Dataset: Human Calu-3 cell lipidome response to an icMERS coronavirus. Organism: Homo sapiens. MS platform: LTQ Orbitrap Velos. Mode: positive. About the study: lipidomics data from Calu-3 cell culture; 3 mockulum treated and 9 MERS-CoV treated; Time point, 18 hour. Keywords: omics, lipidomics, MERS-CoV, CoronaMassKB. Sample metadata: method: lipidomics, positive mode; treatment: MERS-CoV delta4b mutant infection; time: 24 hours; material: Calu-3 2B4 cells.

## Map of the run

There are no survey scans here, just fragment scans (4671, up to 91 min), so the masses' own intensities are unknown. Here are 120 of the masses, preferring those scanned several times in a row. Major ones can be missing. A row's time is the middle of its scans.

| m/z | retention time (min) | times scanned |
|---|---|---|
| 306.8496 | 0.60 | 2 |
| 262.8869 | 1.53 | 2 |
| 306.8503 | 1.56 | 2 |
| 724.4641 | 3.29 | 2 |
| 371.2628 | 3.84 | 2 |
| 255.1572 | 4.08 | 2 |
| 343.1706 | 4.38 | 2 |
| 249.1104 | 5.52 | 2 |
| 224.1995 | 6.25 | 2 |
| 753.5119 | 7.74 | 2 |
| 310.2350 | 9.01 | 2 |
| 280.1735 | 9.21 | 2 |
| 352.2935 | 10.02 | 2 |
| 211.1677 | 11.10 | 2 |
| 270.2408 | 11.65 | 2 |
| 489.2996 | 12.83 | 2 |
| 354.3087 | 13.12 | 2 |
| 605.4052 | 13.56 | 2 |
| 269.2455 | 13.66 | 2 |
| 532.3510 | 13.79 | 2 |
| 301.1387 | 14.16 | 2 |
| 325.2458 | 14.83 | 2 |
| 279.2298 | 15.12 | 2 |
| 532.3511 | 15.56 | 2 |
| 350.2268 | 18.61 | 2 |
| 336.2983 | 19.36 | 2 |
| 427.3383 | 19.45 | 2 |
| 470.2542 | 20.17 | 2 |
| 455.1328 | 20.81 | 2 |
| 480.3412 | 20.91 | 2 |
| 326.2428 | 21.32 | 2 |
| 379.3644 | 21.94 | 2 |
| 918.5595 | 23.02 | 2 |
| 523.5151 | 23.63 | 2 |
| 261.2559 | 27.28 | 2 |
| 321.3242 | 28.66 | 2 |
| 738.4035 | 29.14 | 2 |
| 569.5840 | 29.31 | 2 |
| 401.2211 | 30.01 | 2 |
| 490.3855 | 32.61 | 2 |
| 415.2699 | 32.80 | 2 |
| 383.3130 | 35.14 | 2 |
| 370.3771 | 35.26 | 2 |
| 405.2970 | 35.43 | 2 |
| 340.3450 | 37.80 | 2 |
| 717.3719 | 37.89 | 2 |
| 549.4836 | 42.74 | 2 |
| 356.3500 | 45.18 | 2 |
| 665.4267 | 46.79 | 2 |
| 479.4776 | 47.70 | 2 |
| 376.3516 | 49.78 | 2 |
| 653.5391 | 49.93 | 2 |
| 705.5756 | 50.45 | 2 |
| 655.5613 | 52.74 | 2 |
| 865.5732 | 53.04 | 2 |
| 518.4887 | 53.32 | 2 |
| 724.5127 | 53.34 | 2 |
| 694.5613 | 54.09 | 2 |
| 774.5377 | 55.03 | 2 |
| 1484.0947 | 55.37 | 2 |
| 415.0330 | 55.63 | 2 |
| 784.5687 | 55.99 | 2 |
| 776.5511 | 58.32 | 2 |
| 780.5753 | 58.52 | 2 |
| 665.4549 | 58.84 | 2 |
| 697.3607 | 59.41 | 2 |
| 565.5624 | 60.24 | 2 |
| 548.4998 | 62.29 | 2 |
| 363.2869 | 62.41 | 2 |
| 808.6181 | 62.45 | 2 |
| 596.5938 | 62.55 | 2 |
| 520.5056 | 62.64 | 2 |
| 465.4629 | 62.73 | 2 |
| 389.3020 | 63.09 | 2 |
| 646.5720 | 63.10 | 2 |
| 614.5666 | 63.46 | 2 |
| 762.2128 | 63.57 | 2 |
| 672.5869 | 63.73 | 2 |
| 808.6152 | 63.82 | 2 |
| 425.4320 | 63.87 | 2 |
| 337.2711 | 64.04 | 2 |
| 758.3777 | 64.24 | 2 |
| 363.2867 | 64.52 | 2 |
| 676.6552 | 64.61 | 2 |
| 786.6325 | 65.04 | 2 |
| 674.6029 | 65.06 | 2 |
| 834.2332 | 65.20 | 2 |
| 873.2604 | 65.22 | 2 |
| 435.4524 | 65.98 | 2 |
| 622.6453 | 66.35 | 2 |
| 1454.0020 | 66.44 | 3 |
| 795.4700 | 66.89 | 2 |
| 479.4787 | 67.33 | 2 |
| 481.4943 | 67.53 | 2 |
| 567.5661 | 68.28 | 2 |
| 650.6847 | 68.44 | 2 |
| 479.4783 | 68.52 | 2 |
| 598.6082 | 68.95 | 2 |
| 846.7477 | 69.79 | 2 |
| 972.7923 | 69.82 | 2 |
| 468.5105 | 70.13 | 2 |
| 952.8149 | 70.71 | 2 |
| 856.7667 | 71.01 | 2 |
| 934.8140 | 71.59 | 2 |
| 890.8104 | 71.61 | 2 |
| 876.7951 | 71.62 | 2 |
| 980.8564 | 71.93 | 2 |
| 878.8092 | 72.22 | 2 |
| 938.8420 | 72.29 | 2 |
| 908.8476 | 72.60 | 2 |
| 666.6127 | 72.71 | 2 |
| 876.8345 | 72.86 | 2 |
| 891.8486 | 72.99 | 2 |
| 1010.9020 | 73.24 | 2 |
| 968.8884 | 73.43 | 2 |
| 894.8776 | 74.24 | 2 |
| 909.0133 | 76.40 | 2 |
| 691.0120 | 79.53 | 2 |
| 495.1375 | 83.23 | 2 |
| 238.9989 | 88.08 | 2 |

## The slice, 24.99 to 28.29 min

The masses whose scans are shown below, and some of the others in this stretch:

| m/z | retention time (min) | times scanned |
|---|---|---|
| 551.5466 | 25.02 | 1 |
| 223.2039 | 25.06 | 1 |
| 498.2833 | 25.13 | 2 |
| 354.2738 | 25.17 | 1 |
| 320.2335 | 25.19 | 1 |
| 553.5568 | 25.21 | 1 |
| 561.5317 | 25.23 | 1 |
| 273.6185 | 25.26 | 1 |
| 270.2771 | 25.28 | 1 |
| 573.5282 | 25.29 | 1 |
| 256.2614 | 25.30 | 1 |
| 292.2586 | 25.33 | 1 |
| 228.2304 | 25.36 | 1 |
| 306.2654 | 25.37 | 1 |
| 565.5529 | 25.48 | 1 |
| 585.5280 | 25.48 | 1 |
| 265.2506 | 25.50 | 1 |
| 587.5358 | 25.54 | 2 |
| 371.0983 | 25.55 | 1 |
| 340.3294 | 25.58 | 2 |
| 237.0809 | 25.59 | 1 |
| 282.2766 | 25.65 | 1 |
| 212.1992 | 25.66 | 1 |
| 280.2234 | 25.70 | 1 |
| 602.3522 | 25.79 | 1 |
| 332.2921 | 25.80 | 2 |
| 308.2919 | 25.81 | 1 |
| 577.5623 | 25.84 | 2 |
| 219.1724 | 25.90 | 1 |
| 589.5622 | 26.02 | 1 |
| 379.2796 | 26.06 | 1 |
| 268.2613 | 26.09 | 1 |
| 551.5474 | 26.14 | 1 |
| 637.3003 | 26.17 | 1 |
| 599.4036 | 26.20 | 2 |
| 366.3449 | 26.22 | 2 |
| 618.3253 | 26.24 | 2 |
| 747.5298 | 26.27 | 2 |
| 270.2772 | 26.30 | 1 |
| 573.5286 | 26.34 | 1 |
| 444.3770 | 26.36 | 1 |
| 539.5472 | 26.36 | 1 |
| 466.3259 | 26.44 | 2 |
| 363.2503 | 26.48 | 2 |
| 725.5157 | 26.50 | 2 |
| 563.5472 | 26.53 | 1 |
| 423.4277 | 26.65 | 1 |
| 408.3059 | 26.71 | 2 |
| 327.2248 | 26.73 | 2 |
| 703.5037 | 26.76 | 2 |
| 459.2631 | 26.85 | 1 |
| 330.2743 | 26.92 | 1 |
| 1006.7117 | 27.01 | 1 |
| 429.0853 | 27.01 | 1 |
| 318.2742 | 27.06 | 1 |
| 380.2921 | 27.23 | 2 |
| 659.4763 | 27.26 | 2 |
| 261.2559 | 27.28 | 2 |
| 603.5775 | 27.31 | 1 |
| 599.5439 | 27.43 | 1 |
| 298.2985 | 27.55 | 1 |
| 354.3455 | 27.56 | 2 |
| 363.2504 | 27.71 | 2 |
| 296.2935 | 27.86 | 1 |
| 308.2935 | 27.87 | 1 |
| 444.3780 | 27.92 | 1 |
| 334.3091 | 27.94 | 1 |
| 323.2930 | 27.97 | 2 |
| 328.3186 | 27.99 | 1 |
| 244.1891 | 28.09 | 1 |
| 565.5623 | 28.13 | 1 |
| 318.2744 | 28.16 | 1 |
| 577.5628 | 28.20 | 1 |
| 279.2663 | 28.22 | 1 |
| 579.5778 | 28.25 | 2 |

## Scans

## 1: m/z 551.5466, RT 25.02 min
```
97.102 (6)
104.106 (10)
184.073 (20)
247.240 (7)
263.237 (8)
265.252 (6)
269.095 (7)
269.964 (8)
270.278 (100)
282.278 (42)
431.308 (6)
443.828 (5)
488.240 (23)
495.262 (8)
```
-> Likely formula C35H70N2O2 ([M+H]+, ion C35H71N2O2+). This scan alone may not settle the call. Confidence 0.82.
Possible structures for C35H70N2O2 [M+H]+ (probability): 40% N-[(heptadecanoylamino)methyl]heptadecanamide, CCCCCCCCCCCCCCCCC(=O)NCNC(=O)CCCCCCCCCCCCCCCC | 60% other
Peak formulas, by exact mass: 97.102 C7H13+ | 104.106 C5H14NO+ | 247.240 C18H31+ | 263.237 C18H31O+ | 265.252 C18H33O+ | 270.278 C17H36NO+ | 282.278 C18H36NO+

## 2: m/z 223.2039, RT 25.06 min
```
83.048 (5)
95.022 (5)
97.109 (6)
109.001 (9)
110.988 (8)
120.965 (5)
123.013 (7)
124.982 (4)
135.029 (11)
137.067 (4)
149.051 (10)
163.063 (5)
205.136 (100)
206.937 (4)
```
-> Ion formula probably C15H27O+. Some main peaks are unassigned, so the spectrum may be mixed.

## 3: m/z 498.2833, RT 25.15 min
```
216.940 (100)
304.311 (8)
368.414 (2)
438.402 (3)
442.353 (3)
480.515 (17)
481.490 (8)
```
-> Ion formula probably C26H44NO6S+. This scan alone may not settle the call. Some main peaks are unassigned, so the spectrum may be mixed.

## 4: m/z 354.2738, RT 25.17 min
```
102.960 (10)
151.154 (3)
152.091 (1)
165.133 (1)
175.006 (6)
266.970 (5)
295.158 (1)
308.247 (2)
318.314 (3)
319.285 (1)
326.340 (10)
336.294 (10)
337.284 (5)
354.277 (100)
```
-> Ion formula probably C22H37NNaO+. Another ion of the same compound would help confirm this.

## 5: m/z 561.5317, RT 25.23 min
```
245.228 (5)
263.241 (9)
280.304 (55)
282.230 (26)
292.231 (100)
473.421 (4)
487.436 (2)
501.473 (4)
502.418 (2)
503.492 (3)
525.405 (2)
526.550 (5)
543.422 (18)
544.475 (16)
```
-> Ion formula probably C36H69N2O2+. This scan alone may not settle the call. Some main peaks are unassigned, so the spectrum may be mixed.

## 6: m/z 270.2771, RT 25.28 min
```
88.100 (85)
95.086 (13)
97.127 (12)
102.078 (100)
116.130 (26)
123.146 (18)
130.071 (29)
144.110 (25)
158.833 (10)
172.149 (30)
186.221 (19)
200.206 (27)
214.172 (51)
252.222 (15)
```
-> Ion formula probably C17H36NO+.

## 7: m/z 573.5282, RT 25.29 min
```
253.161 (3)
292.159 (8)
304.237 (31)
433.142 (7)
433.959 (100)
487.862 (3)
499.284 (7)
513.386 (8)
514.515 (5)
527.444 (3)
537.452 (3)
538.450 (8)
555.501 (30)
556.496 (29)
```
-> Ion formula probably C35H70N2NaO2+. Another ion of the same compound would help confirm this.

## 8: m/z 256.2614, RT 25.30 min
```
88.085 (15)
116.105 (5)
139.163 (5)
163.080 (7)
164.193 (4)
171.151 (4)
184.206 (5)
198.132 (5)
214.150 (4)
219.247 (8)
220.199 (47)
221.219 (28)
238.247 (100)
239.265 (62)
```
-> Ion formula probably C16H34NO+. Some main peaks are unassigned, so the spectrum may be mixed.

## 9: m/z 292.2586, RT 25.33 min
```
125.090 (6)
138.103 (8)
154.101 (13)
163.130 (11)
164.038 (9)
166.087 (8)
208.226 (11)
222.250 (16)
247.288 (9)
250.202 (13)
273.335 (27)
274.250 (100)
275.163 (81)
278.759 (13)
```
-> Ion formula probably C17H35NNaO+. Another ion of the same compound would help confirm this. Some main peaks are unassigned, so the spectrum may be mixed.

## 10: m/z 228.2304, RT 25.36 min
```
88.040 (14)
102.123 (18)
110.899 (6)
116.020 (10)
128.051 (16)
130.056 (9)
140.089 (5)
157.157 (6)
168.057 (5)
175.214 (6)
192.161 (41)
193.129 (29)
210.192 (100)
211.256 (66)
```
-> Ion formula probably C14H30NO+. This scan alone may not settle the call. Some main peaks are unassigned, so the spectrum may be mixed.

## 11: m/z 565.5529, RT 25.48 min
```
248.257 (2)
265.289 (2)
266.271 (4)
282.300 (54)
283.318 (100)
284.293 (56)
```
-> Ion formula probably C36H71N2O2+. What was isolated is the M+2 isotope of that ion.

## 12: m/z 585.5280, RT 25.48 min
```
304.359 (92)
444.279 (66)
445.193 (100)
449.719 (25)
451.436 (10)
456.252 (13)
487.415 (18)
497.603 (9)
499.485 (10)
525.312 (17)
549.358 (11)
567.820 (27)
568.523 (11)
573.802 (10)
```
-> Composition C36H70N2NaO2+; not identified further. Another ion of the same compound would help confirm this. Some main peaks are unassigned, so the spectrum may be mixed.

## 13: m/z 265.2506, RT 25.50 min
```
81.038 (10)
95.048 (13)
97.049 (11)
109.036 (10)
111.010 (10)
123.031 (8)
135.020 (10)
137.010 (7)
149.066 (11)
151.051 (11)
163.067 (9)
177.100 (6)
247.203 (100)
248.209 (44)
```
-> Composition C18H33O+; not identified further. This scan alone may not settle the call. Some main peaks are unassigned, so the spectrum may be mixed.

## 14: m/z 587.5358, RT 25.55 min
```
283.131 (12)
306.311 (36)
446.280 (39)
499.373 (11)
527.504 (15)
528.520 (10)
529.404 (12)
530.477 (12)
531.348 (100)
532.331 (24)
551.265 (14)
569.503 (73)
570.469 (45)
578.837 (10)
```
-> Ion formula probably C39H71O3+. Another ion of the same compound would help confirm this. Some main peaks are unassigned, so the spectrum may be mixed.

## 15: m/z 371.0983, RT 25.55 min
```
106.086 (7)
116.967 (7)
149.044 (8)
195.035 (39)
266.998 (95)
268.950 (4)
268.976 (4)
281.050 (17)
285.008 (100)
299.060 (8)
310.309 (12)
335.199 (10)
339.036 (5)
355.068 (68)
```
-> Fragments with one fitting formula: 149.044 C5H9O5+, 106.086 C4H12NO2+. Formula: undetermined. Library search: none.

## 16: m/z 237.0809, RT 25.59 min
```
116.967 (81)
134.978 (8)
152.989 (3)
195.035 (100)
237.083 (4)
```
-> Likely inorganic or metal-containing ion. Confidence 0.93.

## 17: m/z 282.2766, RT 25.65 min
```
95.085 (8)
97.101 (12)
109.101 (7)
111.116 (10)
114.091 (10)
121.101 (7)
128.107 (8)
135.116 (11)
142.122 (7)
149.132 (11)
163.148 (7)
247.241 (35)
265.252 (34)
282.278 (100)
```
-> Tentatively the lipid FA 18:1 amide (C18H35NO, [M+H]+). Confidence 0.61.
Peak formulas, by exact mass: 95.085 C7H11+ (C11H25NO lost) | 97.101 C7H13+ (C11H23NO lost) | 109.101 C8H13+ (C10H23NO lost) | 111.116 C8H15+ (C10H21NO lost) | 114.091 C6H12NO+ (C12H24 lost) | 121.101 C9H13+ | 128.107 C7H14NO+ (C11H22 lost) | 135.116 C10H15+ | 142.122 C8H16NO+ (C10H20 lost) | 149.132 C11H17+ | 247.241 C18H31+ (H2O + NH3 lost) | 265.252 C18H33O+ (NH3 lost) | 282.278 precursor

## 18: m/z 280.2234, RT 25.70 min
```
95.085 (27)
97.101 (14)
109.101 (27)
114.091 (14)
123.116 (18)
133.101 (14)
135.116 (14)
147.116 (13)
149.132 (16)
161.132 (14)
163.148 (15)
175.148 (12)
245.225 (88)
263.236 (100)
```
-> Fragments with one fitting formula: 114.091 C6H12NO+, 97.101 C7H13+. Formula: undetermined. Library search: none.

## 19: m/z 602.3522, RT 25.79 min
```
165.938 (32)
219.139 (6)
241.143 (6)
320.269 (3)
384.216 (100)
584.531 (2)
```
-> [M+Na]+ of C34H49N3O5, probably Cn1c(=O)n(Cc2cc(C(C)(C)C)c(O)c(C(C)(C)C)c2)c(=O)n(Cc2cc(C(C)(C)C)c(O)c(C(C)(C)C)c2)c1=O. This scan alone may not settle the call. Confidence 0.72.
Possible structures for C34H49N3O5 [M+Na]+ (probability): 72% Cn1c(=O)n(Cc2cc(C(C)(C)C)c(O)c(C(C)(C)C)c2)c(=O)n(Cc2cc(C(C)(C)C)c(O)c(C(C)(C)C)c2)c1=O | 28% other
Peak formulas, by exact mass: 241.143 C13H21O4+ | 384.216 C23H30NO4+

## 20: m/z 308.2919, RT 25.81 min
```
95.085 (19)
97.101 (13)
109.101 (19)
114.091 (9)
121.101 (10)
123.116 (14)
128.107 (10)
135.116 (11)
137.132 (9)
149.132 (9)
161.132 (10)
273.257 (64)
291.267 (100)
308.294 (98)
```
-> Likely the lipid FA 20:2 amide (C20H37NO, [M+H]+). Confidence 0.88.
Peak formulas, by exact mass: 95.085 C7H11+ | 97.101 C7H13+ | 109.101 C8H13+ (C12H25NO lost) | 114.091 C6H12NO+ (C14H26 lost) | 121.101 C9H13+ (C11H25NO lost) | 123.116 C9H15+ (C11H23NO lost) | 128.107 C7H14NO+ (C13H24 lost) | 135.116 C10H15+ (C10H23NO lost) | 137.132 C10H17+ (C10H21NO lost) | 149.132 C11H17+ (C9H21NO lost) | 161.132 C12H17+ | 273.257 C20H33+ (H2O + NH3 lost) | 291.267 C20H35O+ (NH3 lost) | 308.294 precursor

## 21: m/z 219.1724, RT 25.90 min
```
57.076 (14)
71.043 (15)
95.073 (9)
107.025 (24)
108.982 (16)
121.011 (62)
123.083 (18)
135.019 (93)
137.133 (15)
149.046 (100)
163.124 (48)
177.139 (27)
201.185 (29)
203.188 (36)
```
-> Ion formula probably C15H23O+. This scan alone may not settle the call. Some main peaks are unassigned, so the spectrum may be mixed.

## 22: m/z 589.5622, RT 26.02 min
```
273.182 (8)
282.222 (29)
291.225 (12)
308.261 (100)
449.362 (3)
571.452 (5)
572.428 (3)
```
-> Ion formula probably C38H73N2O2+. This scan alone may not settle the call.

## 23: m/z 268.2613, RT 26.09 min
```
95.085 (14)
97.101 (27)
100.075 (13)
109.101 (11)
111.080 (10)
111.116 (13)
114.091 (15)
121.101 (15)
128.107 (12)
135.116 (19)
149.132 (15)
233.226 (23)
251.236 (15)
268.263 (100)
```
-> Likely the lipid FA 17:1 amide (C17H33NO, [M+H]+). Confidence 0.81.
Peak formulas, by exact mass: 95.085 C7H11+ (C10H23NO lost) | 97.101 C7H13+ (C10H21NO lost) | 100.075 C5H10NO+ (C12H24 lost) | 109.101 C8H13+ (C9H21NO lost) | 111.080 C7H11O+ (C10H23N lost) | 111.116 C8H15+ (C9H19NO lost) | 114.091 C6H12NO+ (C11H22 lost) | 121.101 C9H13+ | 128.107 C7H14NO+ (C10H20 lost) | 135.116 C10H15+ | 233.226 C17H29+ (H2O + NH3 lost) | 251.236 C17H31O+ (NH3 lost) | 268.263 precursor

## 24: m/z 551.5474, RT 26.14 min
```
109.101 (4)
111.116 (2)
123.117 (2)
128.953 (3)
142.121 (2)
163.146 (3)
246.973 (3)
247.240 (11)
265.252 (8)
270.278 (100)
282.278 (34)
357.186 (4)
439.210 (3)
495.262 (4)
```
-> Likely formula C35H70N2O2 ([M+H]+, ion C35H71N2O2+). Confidence 0.87.
Possible structures for C35H70N2O2 [M+H]+ (probability): 41% N-[(heptadecanoylamino)methyl]heptadecanamide, CCCCCCCCCCCCCCCCC(=O)NCNC(=O)CCCCCCCCCCCCCCCC | 59% other
Peak formulas, by exact mass: 265.252 C18H33O+ | 270.278 C17H36NO+ | 282.278 C18H36NO+

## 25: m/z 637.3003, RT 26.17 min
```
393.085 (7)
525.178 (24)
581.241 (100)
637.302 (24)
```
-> Mass differences fit C4H8 to 581.241. Candidate ion formulas, none certain: C29H49O15+, score 0.44. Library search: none.

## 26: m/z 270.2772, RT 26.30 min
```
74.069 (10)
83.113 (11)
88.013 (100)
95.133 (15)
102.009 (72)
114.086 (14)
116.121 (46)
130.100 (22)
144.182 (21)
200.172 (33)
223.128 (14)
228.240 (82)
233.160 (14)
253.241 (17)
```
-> Ion formula probably C17H36NO+. This scan alone may not settle the call.

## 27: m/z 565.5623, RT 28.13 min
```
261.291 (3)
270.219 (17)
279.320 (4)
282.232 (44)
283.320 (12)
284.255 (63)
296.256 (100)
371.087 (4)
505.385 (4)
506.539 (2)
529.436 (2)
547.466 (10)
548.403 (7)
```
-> Ion formula probably C36H73N2O2+. This scan alone may not settle the call.

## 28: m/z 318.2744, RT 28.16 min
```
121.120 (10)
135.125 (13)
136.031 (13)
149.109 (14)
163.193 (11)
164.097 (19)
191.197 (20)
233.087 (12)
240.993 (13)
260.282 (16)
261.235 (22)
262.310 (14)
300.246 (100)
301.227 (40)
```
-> Composition C19H37NNaO+; not identified further. Another ion of the same compound would help confirm this.

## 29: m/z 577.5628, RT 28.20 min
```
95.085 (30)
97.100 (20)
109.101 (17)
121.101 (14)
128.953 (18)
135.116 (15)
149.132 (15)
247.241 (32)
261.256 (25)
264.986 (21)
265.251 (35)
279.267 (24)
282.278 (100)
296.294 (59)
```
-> Fragments with one fitting formula: 149.132 C11H17+, 135.116 C10H15+, 121.101 C9H13+, 109.101 C8H13+, 97.100 C7H13+, 95.085 C7H11+. Candidate ion formulas, none certain: C37H73N2O2+, score 0.41. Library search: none.

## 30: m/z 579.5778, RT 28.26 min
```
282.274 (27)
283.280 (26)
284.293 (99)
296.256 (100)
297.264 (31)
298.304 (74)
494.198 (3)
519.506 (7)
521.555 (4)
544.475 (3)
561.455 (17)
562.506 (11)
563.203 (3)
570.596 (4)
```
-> Ion formula probably C37H75N2O2+. This scan alone may not settle the call.

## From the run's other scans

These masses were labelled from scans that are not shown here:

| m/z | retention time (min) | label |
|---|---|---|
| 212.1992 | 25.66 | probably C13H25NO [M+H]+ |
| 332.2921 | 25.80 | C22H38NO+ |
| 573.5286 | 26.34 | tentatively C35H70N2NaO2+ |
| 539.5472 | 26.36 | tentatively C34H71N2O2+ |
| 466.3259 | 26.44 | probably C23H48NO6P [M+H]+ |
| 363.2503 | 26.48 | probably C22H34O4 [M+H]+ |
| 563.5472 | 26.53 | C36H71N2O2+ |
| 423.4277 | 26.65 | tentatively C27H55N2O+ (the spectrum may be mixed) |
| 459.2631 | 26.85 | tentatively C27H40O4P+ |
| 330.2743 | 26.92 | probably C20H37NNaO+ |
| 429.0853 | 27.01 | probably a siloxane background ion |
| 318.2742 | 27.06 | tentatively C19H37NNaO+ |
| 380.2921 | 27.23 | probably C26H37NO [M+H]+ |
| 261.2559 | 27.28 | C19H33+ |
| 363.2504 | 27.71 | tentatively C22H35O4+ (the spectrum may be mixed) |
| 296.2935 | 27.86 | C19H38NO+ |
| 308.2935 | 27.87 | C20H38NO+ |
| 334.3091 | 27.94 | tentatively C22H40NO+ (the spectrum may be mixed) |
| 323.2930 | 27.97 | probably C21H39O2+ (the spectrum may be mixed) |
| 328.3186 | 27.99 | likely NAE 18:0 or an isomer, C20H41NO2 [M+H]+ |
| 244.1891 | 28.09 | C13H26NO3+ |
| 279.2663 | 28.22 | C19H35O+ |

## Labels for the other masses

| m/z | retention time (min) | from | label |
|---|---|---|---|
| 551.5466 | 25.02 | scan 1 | probably C35H70N2O2 [M+H]+ |
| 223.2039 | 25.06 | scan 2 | tentatively C15H27O+ (the spectrum may be mixed) |
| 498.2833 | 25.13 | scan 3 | tentatively C26H44NO6S+ (the spectrum may be mixed) |
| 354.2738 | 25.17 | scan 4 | tentatively C22H37NNaO+ |
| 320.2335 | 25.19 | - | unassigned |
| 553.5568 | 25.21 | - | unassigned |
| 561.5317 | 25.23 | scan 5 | tentatively C36H69N2O2+ (the spectrum may be mixed) |
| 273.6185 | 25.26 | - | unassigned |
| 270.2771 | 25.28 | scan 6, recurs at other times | tentatively C17H36NO+ (perhaps background, or a peak's tail) |
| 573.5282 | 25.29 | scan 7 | tentatively C35H70N2NaO2+ |
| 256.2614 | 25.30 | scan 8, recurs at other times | tentatively C16H34NO+ (the spectrum may be mixed) (perhaps background, or a peak's tail) |
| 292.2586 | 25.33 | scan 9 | tentatively C17H35NNaO+ (the spectrum may be mixed) |
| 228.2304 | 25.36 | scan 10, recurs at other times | tentatively C14H30NO+ (the spectrum may be mixed) (perhaps background, or a peak's tail) |
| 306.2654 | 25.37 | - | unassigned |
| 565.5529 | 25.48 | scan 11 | perhaps an isotope peak of C36H71N2O2+ |
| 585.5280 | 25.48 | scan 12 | probably C36H70N2NaO2+ (the spectrum may be mixed) |
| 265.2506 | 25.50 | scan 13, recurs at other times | probably C18H33O+ (the spectrum may be mixed) (perhaps background, or a peak's tail) |
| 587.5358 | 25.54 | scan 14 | tentatively C39H71O3+ (the spectrum may be mixed) |
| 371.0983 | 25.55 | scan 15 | unassigned |
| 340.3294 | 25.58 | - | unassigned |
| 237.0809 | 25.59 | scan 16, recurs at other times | probably an inorganic or metal-containing ion (perhaps background, or a peak's tail) |
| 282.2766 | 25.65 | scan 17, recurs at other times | tentatively FA 18:1 amide, C18H35NO [M+H]+, usually a lab contaminant (perhaps background, or a peak's tail) |
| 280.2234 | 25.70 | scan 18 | unassigned |
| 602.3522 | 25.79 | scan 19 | likely Cn1c(=O)n(Cc2cc(C(C)(C)C)c(O)c(C(C)(C)C)c2)c(=O)n(Cc2cc(C(C)(C)C)c(O)c(C(C)(C)C)c2)c1=O, C34H49N3O5 [M+Na]+, usually a lab contaminant |
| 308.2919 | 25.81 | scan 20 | likely FA 20:2 amide, C20H37NO [M+H]+ |
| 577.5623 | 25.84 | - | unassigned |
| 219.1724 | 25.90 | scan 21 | tentatively C15H23O+ (the spectrum may be mixed) |
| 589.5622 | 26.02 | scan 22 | tentatively C38H73N2O2+ |
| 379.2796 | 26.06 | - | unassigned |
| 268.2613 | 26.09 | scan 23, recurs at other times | likely FA 17:1 amide, C17H33NO [M+H]+, usually a lab contaminant (perhaps background, or a peak's tail) |
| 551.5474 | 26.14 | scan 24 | probably C35H70N2O2 [M+H]+ |
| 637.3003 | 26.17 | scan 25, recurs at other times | unassigned (perhaps background, or a peak's tail) |
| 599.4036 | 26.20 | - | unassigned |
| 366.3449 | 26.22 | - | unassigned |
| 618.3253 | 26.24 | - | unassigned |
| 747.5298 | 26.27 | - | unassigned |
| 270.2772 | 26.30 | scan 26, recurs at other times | tentatively C17H36NO+ (perhaps background, or a peak's tail) |
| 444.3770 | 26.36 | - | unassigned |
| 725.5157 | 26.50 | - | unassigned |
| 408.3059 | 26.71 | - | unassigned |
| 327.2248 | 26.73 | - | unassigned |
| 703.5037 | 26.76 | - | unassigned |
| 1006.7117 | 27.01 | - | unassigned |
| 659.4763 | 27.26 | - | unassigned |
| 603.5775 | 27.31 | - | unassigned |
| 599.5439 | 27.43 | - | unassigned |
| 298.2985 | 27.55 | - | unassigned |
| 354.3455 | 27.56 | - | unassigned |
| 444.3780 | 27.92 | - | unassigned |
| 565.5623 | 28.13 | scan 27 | tentatively C36H73N2O2+ |
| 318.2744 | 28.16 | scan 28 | probably C19H37NNaO+ |
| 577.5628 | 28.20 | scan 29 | unassigned |
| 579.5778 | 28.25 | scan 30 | tentatively C37H75N2O2+ |